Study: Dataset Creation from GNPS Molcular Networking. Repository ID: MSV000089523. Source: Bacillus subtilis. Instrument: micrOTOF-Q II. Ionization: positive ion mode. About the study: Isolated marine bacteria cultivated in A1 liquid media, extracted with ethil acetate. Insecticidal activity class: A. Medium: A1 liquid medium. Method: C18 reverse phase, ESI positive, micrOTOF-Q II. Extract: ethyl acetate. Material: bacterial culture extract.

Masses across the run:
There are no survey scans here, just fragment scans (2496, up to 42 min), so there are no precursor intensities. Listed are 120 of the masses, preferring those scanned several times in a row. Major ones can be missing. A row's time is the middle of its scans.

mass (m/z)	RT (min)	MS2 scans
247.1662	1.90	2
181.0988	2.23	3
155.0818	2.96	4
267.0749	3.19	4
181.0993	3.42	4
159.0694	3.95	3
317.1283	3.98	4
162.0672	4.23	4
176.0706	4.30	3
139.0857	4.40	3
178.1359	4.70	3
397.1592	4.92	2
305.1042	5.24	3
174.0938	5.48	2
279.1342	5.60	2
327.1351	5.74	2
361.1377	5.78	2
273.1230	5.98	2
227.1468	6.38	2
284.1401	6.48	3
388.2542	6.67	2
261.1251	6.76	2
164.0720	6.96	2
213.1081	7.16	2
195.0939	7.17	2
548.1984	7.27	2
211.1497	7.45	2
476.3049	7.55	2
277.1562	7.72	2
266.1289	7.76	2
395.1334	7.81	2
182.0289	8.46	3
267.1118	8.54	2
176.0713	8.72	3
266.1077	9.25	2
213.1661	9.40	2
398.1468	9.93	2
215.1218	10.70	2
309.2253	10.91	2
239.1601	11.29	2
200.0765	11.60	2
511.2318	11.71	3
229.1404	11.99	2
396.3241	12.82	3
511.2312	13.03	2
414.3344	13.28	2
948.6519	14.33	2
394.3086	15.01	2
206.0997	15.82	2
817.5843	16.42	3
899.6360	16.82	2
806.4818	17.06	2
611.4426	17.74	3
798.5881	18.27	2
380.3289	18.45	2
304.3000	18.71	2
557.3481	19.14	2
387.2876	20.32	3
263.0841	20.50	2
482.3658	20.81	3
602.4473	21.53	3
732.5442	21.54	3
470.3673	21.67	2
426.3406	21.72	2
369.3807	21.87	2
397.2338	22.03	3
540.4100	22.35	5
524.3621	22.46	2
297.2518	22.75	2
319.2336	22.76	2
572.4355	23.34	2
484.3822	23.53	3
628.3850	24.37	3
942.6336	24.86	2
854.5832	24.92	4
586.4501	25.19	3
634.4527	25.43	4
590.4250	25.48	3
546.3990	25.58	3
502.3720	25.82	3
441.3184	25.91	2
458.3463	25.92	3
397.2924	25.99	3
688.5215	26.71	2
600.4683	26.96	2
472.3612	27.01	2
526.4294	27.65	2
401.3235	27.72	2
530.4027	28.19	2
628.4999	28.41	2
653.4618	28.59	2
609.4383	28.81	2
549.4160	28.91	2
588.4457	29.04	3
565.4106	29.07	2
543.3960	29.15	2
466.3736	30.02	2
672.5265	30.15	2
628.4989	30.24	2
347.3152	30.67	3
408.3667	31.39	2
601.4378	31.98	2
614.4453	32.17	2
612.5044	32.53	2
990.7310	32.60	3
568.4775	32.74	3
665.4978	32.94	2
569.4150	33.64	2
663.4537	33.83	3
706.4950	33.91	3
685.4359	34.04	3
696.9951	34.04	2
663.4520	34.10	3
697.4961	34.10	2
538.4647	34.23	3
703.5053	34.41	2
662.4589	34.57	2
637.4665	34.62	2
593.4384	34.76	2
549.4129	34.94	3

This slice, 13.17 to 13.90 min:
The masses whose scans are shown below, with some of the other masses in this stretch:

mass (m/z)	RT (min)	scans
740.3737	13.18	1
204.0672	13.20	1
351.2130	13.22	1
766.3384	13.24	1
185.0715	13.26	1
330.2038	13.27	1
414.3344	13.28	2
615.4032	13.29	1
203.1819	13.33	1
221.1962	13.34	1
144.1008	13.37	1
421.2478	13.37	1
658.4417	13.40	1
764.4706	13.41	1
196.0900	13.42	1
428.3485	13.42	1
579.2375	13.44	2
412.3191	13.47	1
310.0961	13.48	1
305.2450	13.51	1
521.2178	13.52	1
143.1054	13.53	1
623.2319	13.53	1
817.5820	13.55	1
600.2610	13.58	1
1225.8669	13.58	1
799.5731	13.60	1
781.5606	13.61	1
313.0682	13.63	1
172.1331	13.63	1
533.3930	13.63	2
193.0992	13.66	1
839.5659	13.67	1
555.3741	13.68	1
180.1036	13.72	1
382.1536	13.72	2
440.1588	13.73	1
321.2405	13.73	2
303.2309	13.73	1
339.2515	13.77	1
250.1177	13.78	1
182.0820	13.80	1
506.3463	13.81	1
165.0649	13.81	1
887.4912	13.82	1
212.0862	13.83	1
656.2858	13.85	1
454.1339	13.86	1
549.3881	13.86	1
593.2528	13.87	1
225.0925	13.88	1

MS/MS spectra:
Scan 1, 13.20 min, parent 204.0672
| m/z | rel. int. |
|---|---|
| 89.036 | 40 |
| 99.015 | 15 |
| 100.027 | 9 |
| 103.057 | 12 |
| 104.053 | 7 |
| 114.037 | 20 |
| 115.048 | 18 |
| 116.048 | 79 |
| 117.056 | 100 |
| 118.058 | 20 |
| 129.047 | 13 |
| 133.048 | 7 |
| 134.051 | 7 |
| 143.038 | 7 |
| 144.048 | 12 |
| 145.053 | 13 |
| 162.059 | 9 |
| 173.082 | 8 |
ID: Likely formula C11H9NO3 ([M+H]+, ion C11H10NO3+). (p = 0.91).
Candidates for C11H9NO3 [M+H]+, with the chance of each:
- 2-methyl-1-oxo-1,2-dihydroisoquinoline-4-carboxylic acid, Cn1cc(C(=O)O)c2ccccc2c1=O, p=0.14
- not listed, p=0.86
Assigned peaks:
- 89.036 = C7H5+
- 116.048 = C8H6N+ loss of C3H4O3

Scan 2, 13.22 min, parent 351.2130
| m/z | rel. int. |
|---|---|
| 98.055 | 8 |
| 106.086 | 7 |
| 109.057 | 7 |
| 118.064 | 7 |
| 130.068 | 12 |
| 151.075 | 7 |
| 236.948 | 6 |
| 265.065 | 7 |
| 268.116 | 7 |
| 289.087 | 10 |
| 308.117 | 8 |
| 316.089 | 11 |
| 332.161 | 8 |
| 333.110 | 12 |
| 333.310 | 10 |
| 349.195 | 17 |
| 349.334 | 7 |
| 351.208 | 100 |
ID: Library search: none. Formula: undetermined. Small ions: 106.086 C4H12NO2+.

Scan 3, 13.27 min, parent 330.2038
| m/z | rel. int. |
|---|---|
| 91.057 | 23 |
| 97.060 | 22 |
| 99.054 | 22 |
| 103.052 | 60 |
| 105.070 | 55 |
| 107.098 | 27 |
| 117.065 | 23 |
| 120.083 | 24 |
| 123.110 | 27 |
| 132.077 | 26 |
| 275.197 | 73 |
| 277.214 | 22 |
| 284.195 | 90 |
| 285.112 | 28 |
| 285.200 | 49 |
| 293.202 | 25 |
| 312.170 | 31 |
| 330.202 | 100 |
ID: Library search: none. Ranked ion formulas (unconfirmed): C15H28N3O5+, score 0.35. Neutral losses: CH2O2 to 284.195.

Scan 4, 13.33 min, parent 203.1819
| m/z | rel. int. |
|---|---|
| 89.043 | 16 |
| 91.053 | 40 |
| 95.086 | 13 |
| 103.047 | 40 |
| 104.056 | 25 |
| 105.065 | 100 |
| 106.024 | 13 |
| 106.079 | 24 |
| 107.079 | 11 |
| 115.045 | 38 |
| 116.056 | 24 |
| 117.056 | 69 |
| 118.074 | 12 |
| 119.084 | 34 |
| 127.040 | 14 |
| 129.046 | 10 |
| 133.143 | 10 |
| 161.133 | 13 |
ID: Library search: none. Formula: undetermined. Neutral losses: C3H6 to 161.133. Small ions: 133.143 C5H17N4+, 95.086 C7H11+.

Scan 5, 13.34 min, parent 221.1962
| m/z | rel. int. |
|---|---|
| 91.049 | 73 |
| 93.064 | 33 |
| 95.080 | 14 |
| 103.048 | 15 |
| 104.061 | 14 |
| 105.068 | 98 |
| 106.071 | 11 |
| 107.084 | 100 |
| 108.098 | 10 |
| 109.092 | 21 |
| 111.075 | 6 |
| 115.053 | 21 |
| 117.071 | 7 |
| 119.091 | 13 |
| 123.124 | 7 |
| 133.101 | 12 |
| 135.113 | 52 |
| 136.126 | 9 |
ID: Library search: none. Ranked ion formulas (unconfirmed): C9H25N4O2+, score 0.24.

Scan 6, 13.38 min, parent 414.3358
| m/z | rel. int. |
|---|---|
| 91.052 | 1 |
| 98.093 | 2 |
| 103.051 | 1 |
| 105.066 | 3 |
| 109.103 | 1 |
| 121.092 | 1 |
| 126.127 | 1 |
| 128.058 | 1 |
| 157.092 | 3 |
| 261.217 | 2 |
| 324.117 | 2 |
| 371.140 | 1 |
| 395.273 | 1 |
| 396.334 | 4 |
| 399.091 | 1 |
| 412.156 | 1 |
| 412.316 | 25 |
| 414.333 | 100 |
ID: Ion formula probably C27H44NO2+.

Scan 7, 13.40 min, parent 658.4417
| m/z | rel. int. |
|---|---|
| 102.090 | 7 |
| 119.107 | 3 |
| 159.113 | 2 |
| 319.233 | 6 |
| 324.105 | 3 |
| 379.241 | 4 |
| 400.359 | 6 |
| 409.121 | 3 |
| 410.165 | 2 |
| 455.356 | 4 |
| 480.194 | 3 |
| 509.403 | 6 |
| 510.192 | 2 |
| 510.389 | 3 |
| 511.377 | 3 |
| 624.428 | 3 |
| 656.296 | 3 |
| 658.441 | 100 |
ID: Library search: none. Formula: undetermined. Neutral losses: C8H13NO5 to 455.356. Small ions: 119.107 C6H15O2+.

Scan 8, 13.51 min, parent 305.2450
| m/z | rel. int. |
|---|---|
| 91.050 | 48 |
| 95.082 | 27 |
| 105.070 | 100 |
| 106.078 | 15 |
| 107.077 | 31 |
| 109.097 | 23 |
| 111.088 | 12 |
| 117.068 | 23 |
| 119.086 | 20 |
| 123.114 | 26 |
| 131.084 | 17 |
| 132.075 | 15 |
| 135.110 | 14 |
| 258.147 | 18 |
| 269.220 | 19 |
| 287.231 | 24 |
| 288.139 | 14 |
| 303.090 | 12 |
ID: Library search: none. Formula: undetermined. Neutral losses: H2O to 287.231, 2 H2O to 269.220.

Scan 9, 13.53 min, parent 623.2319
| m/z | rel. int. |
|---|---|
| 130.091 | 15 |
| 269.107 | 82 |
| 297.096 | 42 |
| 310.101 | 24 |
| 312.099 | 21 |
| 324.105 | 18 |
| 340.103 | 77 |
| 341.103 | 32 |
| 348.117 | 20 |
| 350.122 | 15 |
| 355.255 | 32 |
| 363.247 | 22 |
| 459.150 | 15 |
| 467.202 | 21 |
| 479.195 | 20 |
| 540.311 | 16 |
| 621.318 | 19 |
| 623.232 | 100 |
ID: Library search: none. Ranked ion formulas (unconfirmed): C34H41O7P2+, score 0.18.

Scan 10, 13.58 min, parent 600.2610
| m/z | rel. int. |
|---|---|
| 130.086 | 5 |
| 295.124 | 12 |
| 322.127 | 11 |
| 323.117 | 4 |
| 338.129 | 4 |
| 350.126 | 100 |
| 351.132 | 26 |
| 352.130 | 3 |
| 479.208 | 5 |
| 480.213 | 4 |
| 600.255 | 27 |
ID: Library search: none. Ranked ion formulas (unconfirmed): C35H38NO8+, score 0.12.

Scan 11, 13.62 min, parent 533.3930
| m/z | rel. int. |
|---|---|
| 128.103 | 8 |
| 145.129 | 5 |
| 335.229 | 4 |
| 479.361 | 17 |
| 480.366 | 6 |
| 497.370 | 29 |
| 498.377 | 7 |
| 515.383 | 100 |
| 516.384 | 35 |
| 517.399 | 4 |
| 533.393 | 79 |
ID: Likely formula C31H52N2O5 ([M+H]+, ion C31H53N2O5+). (p = 0.94). Class: Steroids and steroid derivatives.
Candidates for C31H52N2O5 [M+H]+, with the chance of each:
- CC(=O)NCCCCCNC(=O)CCC(C)C1CCC2C3C(=O)CC4CC(O)CCC4(C)C3CC(O)C12C (in silico), p=0.19
- not listed, p=0.81
Assigned peaks:
- 335.229 = C19H31N2O3+
- 479.361 = C31H47N2O2+ loss of 3 H2O
- 497.370 = C31H49N2O3+ loss of 2 H2O
- 515.383 = C31H51N2O4+ loss of H2O
- 533.393 = precursor

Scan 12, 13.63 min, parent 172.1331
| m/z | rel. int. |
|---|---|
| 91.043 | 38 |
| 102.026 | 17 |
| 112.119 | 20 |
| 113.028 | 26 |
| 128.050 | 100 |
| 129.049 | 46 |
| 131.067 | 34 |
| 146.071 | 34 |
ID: Ion formula probably C9H18NO2+. Some main peaks are unassigned, so the spectrum may be mixed.

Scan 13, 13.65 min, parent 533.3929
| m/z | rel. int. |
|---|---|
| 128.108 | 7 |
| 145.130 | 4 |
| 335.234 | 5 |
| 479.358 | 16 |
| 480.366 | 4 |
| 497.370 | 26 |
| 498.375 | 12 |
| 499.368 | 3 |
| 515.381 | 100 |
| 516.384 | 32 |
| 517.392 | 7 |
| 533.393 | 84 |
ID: Likely formula C31H52N2O5 ([M+H]+, ion C31H53N2O5+). (p = 0.93). Class: Steroids and steroid derivatives.
Candidates for C31H52N2O5 [M+H]+, with the chance of each:
- CC(=O)NCCCCCNC(=O)CCC(C)C1CCC2C3C(=O)CC4CC(O)CCC4(C)C3CC(O)C12C (in silico), p=0.19
- not listed, p=0.81
Assigned peaks:
- 335.234 = C19H31N2O3+
- 479.358 = C31H47N2O2+ loss of 3 H2O
- 497.370 = C31H49N2O3+ loss of 2 H2O
- 515.381 = C31H51N2O4+ loss of H2O
- 533.393 = precursor

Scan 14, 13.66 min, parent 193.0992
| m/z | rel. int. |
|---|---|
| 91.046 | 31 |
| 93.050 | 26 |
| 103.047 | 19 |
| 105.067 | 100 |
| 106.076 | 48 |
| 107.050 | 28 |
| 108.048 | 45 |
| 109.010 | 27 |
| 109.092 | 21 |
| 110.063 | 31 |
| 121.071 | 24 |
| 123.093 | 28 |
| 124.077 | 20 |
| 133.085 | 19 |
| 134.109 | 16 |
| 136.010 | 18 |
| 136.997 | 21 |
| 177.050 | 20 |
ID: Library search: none. Formula: undetermined. Small ions: 124.077 C7H10NO+, 123.093 C7H11N2+.

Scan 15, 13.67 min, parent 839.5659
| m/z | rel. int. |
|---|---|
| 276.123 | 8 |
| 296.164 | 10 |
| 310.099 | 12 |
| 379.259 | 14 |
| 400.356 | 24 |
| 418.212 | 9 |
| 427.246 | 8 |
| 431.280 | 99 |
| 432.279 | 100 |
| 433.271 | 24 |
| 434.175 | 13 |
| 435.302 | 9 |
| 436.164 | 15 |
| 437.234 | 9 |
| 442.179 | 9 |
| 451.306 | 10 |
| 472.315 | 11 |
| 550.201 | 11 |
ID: Ion formula probably C48H80NaO10+. (p = 0.83).
Assigned peaks:
- 431.280 = C26H39O5+

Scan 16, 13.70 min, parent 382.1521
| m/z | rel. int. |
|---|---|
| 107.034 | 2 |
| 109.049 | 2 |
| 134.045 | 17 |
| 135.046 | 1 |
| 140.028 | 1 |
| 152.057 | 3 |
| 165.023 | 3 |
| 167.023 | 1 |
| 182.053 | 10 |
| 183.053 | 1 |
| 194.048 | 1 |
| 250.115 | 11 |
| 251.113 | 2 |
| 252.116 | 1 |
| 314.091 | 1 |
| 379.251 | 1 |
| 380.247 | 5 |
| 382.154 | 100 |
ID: Likely CSc1nc(NCC=C(C)C)c2ncn(C3OC(CO)C(O)C3O)c2n1 (C16H23N5O4S, [M+H]+). (p = 0.72). Class: Purine nucleosides.
Candidates for C16H23N5O4S [M+H]+, with the chance of each:
- CSc1nc(NCC=C(C)C)c2ncn(C3OC(CO)C(O)C3O)c2n1, p=0.72
- not listed, p=0.28
Assigned peaks:
- 140.028 = C5H6N3S+
- 152.057 = C5H6N5O+
- 182.053 = C7H8N3O3+
- 250.115 = C12H16N3O3+
- 314.091 = C11H16N5O4S+ (*Nc1nc(SC)nc2c1ncn2C1OC(CO)C(O)C1O)
- 382.154 = precursor

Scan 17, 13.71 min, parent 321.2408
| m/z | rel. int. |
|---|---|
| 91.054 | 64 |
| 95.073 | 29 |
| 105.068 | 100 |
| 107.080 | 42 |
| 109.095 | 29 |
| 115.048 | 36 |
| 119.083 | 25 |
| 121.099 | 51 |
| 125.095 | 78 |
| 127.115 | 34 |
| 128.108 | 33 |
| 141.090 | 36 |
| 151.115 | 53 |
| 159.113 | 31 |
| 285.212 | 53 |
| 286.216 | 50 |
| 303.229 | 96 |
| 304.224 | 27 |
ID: Ion formula probably C20H33O3+. Some main peaks are unassigned, so the spectrum may be mixed.

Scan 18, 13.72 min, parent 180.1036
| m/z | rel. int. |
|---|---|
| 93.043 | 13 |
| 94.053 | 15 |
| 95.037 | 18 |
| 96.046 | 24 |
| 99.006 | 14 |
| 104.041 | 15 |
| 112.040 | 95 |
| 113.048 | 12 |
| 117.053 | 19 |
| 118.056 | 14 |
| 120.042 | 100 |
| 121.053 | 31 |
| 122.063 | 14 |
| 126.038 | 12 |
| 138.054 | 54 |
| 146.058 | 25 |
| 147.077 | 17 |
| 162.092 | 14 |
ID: Ion formula probably C10H14NO2+. A better scan would help confirm this. Some main peaks are unassigned, so the spectrum may be mixed.

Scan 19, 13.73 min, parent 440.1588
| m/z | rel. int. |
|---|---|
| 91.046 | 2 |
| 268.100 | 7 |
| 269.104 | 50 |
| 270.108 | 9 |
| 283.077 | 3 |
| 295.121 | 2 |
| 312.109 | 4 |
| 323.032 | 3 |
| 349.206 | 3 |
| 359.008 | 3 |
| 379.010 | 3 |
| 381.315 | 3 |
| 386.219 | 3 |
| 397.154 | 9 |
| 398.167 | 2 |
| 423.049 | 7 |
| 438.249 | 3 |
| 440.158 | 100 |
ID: Tentatively Lestaurtinib, CC12OC(CC1(O)CO)n1c3ccccc3c3c4c(c5c6ccccc6n2c5c31)CNC4=O (C26H21N3O4, [M+H]+). (p = 0.58). Class: Indoles and derivatives.
Candidates for C26H21N3O4 [M+H]+, with the chance of each:
- Lestaurtinib, CC12OC(CC1(O)CO)n1c3ccccc3c3c4c(c5c6ccccc6n2c5c31)CNC4=O, p=0.58
- Streptocarbazole C, CC1OC2CC(O)(C1O)n1c3ccccc3c3c4c(c5c6ccccc6n2c5c31)C(=O)NC4, p=0.04
- CC12OCC(n3c4ccccc4c4c5c(c6c7ccccc7n1c6c43)CNC5=O)C2(O)CO, p=0.04
- CC12OC(CC(O)C1O)n1c3ccccc3c3c4c(c5c6ccccc6n2c5c31)CNC4=O, p=0.03
- not listed, p=0.31
Assigned peaks:
- 269.104 = C19H13N2+
- 283.077 = C20H11O2+
- 295.121 = C21H15N2+
- 397.154 = C25H21N2O3+ loss of HNCO
- 440.158 = precursor

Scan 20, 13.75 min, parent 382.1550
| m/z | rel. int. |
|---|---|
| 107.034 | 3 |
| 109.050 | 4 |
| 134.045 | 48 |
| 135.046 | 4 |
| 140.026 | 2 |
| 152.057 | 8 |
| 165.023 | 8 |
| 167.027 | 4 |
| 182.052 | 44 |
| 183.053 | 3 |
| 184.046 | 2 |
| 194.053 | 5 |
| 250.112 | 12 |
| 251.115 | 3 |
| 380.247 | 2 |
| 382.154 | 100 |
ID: Likely CSc1nc(NCC=C(C)C)c2ncn(C3OC(CO)C(O)C3O)c2n1 (C16H23N5O4S, [M+H]+). (p = 0.72). Class: Purine nucleosides.
Candidates for C16H23N5O4S [M+H]+, with the chance of each:
- CSc1nc(NCC=C(C)C)c2ncn(C3OC(CO)C(O)C3O)c2n1, p=0.72
- not listed, p=0.28
Assigned peaks:
- 140.026 = C5H6N3S+
- 152.057 = C5H6N5O+
- 165.023 = C6H5N4S+
- 167.027 = C7H7N2OS+
- 194.053 = C8H8N3O3+
- 250.112 = C11H16N5S+ (*n1cnc2c(NCC=C(C)C)nc(SC)nc21)
- 382.154 = precursor

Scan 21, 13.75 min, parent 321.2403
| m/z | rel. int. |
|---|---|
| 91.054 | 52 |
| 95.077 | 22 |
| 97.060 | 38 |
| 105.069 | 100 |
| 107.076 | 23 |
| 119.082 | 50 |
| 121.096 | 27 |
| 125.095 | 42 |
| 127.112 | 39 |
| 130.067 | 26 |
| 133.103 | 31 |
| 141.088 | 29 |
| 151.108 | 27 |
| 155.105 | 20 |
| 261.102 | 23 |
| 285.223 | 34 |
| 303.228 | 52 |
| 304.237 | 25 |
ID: Ion formula probably C20H33O3+.

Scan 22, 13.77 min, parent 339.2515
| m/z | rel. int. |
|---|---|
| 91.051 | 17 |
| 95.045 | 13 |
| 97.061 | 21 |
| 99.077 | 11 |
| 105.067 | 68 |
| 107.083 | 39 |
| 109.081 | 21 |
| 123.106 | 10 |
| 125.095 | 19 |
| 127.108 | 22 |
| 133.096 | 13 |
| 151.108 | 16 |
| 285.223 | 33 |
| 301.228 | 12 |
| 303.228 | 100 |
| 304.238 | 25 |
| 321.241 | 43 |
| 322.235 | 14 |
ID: The ion is C20H35O4+. Some main peaks are unassigned, so the spectrum may be mixed.

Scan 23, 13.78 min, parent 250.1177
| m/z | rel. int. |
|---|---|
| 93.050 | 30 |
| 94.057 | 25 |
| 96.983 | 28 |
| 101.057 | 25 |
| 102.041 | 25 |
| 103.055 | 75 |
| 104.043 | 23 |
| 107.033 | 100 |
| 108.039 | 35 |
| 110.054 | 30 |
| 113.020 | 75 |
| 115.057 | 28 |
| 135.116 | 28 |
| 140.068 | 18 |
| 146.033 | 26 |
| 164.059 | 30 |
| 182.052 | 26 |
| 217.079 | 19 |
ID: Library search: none. Ranked ion formulas (unconfirmed): C12H16N3O3+, score 0.11.

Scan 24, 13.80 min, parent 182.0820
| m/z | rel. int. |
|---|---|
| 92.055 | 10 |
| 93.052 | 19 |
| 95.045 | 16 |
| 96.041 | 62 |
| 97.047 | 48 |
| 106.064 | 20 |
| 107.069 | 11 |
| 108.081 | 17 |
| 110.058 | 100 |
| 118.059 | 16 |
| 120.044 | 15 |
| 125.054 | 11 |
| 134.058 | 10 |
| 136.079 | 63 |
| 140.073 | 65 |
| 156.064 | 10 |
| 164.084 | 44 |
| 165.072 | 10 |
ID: Likely formula C9H11NO3 ([M+H]+, ion C9H12NO3+). Some main peaks are unassigned, so the spectrum may be mixed.

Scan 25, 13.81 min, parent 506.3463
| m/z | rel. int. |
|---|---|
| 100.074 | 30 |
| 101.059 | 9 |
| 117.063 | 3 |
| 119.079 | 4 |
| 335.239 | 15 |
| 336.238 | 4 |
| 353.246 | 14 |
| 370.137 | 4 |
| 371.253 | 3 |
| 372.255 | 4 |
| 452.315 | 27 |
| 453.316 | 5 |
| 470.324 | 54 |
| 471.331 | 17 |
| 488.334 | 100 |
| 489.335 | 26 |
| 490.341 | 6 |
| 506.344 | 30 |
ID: Likely formula C29H47NO6 ([M+H]+, ion C29H48NO6+). (p = 0.94). Class: Steroids and steroid derivatives.
Assigned peaks:
- 100.074 = C5H10NO+
- 101.059 = C5H9O2+
- 335.239 = C17H35O6+
- 336.238 = C16H34NO6+
- 452.315 = C29H42NO3+ loss of 3 H2O
- 470.324 = C29H44NO4+ loss of 2 H2O
- 488.334 = C29H46NO5+ loss of H2O
- 506.344 = precursor

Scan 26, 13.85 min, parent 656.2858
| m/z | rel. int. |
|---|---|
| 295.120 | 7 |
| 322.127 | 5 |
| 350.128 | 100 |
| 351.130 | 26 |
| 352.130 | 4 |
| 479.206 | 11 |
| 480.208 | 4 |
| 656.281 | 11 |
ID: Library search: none. Ranked ion formulas (unconfirmed): C38H42NO9+, score 0.16.

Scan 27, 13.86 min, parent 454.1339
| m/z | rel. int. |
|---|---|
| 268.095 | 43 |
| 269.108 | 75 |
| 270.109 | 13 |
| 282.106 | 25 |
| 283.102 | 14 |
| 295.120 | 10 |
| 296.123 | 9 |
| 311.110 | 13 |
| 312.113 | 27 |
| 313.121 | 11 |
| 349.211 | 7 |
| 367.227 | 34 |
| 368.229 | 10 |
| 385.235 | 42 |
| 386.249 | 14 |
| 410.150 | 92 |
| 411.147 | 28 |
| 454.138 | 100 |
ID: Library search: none. Ranked ion formulas (unconfirmed): C17H28NO11S+, score 0.08.

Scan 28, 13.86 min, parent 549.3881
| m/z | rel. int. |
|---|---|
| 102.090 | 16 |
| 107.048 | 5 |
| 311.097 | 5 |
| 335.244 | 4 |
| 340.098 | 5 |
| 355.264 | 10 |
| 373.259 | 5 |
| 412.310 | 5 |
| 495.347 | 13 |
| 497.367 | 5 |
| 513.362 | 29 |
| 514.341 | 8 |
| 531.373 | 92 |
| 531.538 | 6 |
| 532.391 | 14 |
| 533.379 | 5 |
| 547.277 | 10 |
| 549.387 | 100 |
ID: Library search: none. Formula: undetermined. Neutral losses: H2O to 531.373, 2 H2O to 513.362.

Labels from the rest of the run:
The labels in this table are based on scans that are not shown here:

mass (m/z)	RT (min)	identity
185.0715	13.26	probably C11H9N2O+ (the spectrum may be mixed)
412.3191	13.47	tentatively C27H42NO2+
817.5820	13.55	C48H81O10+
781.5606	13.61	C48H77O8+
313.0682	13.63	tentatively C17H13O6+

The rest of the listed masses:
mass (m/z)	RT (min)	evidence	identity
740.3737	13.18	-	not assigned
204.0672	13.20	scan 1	probably C11H9NO3 [M+H]+
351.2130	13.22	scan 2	not assigned
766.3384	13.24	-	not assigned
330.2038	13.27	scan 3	not assigned
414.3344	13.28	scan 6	tentatively C27H44NO2+
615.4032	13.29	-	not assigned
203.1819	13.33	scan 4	not assigned
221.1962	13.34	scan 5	not assigned
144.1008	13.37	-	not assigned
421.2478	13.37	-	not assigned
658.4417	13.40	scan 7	not assigned
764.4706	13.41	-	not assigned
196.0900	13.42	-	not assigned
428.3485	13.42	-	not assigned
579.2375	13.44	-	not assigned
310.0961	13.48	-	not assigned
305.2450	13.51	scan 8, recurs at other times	not assigned (perhaps background, or a peak's tail)
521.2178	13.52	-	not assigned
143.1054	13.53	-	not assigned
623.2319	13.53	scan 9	not assigned
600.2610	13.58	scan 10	not assigned
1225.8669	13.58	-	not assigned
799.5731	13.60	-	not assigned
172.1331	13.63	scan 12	tentatively C9H18NO2+ (the spectrum may be mixed)
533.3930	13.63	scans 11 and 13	probably C31H52N2O5 [M+H]+
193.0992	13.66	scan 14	not assigned
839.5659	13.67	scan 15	tentatively C48H80NaO10+
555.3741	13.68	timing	probably [M+Na]+ of the molecule that gives 533.3930 (C31H52N2O5)
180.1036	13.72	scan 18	tentatively C10H14NO2+ (the spectrum may be mixed)
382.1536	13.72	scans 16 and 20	likely CSc1nc(NCC=C(C)C)c2ncn(C3OC(CO)C(O)C3O)c2n1, C16H23N5O4S [M+H]+
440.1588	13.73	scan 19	tentatively Lestaurtinib, C26H21N3O4 [M+H]+
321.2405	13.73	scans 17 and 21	tentatively C20H33O3+ (the spectrum may be mixed)
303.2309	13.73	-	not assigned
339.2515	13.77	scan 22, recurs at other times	probably C20H35O4+ (the spectrum may be mixed) (perhaps background, or a peak's tail)
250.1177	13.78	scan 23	not assigned
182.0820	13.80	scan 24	probably C9H11NO3 [M+H]+ (the spectrum may be mixed)
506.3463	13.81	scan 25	probably C29H47NO6 [M+H]+
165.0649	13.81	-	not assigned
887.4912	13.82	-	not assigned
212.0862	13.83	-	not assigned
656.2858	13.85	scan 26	not assigned
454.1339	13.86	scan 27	not assigned
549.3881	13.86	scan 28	not assigned
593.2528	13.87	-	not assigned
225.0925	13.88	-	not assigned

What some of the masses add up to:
- At 13.63 min, 2 masses probably come from one molecule, C31H52N2O5: 533.3930 [M+H]+ and 555.3741 [M+Na]+.